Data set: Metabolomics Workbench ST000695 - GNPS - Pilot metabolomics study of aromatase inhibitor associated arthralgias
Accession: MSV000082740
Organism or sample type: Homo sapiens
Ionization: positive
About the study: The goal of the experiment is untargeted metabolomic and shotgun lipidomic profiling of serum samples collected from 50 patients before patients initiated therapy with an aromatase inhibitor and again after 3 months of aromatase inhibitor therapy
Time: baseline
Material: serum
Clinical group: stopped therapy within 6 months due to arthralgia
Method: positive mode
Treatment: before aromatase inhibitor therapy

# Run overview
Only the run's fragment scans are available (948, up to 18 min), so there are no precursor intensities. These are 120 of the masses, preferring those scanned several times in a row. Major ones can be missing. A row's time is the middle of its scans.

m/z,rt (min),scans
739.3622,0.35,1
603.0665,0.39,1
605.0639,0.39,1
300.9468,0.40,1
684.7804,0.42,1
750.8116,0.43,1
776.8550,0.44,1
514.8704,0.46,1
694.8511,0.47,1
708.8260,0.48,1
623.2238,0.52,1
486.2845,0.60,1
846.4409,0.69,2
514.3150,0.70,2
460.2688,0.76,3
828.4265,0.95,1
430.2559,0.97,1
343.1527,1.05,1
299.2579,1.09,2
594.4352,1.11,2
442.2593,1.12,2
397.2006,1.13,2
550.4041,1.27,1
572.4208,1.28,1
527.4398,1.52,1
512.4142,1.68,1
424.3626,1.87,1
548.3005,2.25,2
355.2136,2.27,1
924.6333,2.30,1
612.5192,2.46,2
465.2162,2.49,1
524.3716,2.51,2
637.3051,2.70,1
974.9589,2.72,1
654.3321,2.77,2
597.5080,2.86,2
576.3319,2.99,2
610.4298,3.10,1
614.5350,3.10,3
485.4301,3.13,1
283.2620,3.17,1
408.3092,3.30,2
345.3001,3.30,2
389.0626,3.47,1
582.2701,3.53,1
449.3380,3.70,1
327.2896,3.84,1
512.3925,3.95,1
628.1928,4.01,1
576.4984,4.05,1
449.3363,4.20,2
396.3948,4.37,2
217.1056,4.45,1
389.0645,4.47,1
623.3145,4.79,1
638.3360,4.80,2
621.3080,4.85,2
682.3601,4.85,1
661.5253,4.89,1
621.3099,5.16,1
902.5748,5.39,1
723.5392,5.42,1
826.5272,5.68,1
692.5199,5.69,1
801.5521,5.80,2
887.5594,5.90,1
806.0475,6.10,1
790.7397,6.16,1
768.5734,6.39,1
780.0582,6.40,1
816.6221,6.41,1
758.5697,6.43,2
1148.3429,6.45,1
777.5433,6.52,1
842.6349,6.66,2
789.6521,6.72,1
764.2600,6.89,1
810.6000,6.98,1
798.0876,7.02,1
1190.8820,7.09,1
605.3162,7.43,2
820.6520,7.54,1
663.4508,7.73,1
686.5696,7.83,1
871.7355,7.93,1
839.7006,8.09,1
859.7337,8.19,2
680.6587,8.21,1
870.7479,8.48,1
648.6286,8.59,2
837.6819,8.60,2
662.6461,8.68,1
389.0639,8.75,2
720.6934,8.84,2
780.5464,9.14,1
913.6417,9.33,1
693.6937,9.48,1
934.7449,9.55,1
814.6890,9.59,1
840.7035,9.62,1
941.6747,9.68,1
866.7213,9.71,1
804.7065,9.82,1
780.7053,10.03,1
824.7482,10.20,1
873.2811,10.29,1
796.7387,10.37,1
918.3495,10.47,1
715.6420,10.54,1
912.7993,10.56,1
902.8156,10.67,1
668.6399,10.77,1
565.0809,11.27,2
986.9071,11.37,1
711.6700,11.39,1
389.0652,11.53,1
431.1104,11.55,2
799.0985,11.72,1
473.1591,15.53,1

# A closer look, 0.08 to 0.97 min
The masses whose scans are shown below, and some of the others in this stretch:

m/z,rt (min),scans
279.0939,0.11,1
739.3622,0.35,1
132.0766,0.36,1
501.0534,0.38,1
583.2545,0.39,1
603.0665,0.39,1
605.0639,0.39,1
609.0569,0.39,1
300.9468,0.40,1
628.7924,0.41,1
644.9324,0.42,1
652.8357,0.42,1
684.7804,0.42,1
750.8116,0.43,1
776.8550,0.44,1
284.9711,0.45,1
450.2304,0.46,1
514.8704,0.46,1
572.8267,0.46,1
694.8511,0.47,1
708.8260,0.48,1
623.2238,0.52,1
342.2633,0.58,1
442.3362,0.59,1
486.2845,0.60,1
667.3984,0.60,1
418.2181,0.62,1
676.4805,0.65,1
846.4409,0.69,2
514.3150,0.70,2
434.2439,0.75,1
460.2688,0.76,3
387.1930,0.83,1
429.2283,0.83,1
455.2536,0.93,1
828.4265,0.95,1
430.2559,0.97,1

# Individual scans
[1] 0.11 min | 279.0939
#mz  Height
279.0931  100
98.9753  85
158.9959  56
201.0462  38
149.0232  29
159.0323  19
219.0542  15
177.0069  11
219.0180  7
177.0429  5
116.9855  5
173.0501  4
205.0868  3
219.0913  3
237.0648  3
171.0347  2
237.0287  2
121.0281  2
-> Composition C18H16OP+; not identified further. Much of the strong signal is not assigned to this ion.

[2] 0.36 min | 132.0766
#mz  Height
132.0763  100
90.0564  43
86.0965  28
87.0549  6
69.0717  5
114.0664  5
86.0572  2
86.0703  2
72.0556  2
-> Composition C4H10N3O2+; not identified further. A better scan would help confirm this.

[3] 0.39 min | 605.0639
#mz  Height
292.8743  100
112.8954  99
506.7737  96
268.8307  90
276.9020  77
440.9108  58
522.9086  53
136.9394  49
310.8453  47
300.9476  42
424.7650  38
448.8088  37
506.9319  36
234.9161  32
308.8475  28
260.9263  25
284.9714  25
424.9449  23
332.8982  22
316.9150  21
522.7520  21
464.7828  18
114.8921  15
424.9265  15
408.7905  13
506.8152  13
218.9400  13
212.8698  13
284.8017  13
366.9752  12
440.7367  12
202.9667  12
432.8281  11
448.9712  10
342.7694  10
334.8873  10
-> Likely inorganic or metal-containing ion. (p = 0.80)

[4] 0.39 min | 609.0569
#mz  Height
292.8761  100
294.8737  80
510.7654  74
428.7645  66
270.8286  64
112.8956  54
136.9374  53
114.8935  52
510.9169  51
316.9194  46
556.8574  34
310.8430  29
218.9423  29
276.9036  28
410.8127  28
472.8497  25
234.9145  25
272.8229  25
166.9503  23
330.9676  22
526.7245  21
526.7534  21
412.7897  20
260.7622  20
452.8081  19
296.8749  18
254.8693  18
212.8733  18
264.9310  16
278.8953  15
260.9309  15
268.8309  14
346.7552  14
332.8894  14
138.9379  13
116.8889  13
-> Likely inorganic or metal-containing ion. (p = 0.80)

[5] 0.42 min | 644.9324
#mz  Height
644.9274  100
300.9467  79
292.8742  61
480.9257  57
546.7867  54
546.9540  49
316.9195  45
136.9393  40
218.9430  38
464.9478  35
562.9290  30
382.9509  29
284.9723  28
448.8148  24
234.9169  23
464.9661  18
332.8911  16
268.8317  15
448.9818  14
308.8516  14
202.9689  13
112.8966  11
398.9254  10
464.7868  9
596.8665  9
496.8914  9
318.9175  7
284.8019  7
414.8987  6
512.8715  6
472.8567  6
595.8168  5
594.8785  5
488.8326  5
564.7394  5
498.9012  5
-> Likely inorganic or metal-containing ion. (p = 0.80)

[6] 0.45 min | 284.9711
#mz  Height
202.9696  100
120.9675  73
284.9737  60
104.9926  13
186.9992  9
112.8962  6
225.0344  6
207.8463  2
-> Likely inorganic or metal-containing ion. (p = 0.80)

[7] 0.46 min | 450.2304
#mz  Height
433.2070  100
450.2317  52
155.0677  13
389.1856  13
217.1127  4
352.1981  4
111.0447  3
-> [M+NH4]+ of C20H32O10; best candidate, uncertain: 1,4,7,14,17,20-hexaoxacyclohexacosane-8,13,21,26-tetrone, O=C1CCCCC(=O)OCCOCCOC(=O)CCCCC(=O)OCCOCCO1. A better scan would help confirm this. (p = 0.58).
Assigned peaks:
- 450.2317 = precursor
- 433.2070 = C20H33O10+ (NH3 lost)
Chance of each structure for C20H32O10 [M+NH4]+:
- 1,4,7,14,17,20-hexaoxacyclohexacosane-8,13,21,26-tetrone, O=C1CCCCC(=O)OCCOCCOC(=O)CCCCC(=O)OCCOCCO1 (0.58)
- none of these (0.42)

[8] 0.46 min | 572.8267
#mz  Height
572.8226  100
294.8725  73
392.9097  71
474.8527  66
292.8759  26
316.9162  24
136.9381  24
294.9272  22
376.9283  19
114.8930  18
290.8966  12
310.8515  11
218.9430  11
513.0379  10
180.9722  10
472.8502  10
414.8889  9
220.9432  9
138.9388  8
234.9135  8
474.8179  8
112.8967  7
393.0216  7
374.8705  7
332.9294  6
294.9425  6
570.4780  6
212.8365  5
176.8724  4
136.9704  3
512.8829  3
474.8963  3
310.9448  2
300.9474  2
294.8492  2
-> Likely inorganic or metal-containing ion. (p = 0.80)

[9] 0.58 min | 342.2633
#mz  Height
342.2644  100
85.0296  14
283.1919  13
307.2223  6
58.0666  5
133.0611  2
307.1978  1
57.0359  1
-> Ion formula probably C19H36NO4+. A better scan would help confirm this.

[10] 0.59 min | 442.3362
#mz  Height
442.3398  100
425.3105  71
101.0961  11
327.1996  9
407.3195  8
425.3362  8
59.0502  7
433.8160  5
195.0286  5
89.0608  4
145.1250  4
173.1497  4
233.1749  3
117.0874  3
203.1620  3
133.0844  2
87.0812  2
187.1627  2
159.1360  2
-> Ion C21H48NO8+, likely [M+NH4]+ of C21H44O8; structure open. (p = 0.70).
Assigned peaks:
- 442.3398 = precursor
- 425.3105 = C21H45O8+ (NH3 lost)
- 327.1996 = C14H31O8+
- 233.1749 = C12H25O4+
- 101.0961 = C6H13O+
- 89.0608 = C4H9O2+
- 59.0502 = C3H7O+
Chance of each structure for C21H44O8 [M+NH4]+:
- CCCCOCCOCCOCCOCCOCCOCCOCCOCCC (in silico) (0.16)
- CCCCOCCOCCOCCOCCOCCOCCOCCOC(C)C (0.03)
- none of these (0.81)

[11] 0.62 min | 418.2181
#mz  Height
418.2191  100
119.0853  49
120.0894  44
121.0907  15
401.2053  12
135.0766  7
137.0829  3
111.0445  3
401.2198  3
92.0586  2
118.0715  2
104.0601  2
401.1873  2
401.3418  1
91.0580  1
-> By mass alone: 119.0853 C9H11+, 111.0445 C6H7O2+.

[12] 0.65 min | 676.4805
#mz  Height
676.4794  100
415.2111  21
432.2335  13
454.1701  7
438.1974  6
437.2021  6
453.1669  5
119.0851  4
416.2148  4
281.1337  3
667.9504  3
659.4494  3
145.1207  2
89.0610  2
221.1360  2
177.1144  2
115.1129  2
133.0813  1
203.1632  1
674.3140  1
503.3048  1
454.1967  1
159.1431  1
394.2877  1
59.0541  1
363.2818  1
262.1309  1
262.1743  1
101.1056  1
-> By mass alone: 119.0851 C9H11+, 115.1129 C7H15O+.

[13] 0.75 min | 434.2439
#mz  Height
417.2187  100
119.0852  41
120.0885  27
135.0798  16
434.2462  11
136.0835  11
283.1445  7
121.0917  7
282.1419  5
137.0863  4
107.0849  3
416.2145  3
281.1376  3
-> Ion formula probably C26H32N3O3+. A better scan would help confirm this. (p = 0.70).
Assigned peaks:
- 434.2462 = precursor
- 417.2187 = C26H29N2O3+ (NH3 lost)
- 283.1445 = C17H19N2O2+
- 135.0798 = C9H11O+
- 119.0852 = C9H11+

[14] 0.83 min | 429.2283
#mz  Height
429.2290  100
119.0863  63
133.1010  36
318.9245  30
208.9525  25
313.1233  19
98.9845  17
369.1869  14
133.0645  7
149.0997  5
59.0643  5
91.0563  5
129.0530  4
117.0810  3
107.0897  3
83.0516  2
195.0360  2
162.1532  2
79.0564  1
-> Ion formula probably C25H33O6+. A better scan would help confirm this. (p = 0.83).
Assigned peaks:
- 429.2290 = precursor
- 313.1233 = C22H17O2+
- 133.1010 = C10H13+
- 133.0645 = C9H9O+
- 119.0863 = C9H11+

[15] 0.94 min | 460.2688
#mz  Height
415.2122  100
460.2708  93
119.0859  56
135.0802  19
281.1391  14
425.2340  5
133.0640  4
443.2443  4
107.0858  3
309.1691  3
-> Ion formula probably C26H38NO6+. (p = 0.59).
Assigned peaks:
- 460.2708 = precursor
- 425.2340 = C26H33O5+ (H2O + NH3 lost)
- 415.2122 = C24H31O6+ (C2H7N lost)
- 281.1391 = C15H21O5+
- 135.0802 = C9H11O+
- 119.0859 = C9H11+

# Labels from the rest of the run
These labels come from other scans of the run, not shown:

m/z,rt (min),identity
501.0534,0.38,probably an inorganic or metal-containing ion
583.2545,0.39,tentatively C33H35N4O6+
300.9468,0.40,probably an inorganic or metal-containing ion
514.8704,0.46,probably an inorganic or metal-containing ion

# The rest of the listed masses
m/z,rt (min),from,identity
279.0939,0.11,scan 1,probably C18H16OP+ (the spectrum may be mixed)
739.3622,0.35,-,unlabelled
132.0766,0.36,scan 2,probably C4H10N3O2+
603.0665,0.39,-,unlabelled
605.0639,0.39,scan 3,probably an inorganic or metal-containing ion
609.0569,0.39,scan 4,probably an inorganic or metal-containing ion
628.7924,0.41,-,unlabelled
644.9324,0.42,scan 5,probably an inorganic or metal-containing ion
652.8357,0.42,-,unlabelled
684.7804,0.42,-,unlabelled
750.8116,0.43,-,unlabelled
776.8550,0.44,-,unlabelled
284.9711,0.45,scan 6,probably an inorganic or metal-containing ion
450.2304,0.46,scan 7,"tentatively 1,4,7,14,17,20-hexaoxacyclohexacosane-8,13,21,26-tetrone, C20H32O10 [M+NH4]+, usually a lab contaminant"
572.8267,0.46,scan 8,probably an inorganic or metal-containing ion
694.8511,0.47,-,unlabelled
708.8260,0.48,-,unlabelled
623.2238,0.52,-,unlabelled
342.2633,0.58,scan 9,tentatively C19H36NO4+
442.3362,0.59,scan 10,probably C21H44O8 [M+NH4]+
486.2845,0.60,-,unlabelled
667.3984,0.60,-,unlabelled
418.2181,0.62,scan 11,unlabelled
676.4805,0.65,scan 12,unlabelled
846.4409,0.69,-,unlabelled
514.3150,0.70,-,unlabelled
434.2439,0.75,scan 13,tentatively C26H32N3O3+
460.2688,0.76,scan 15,tentatively C26H38NO6+
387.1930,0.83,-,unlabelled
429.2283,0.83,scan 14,tentatively C25H33O6+
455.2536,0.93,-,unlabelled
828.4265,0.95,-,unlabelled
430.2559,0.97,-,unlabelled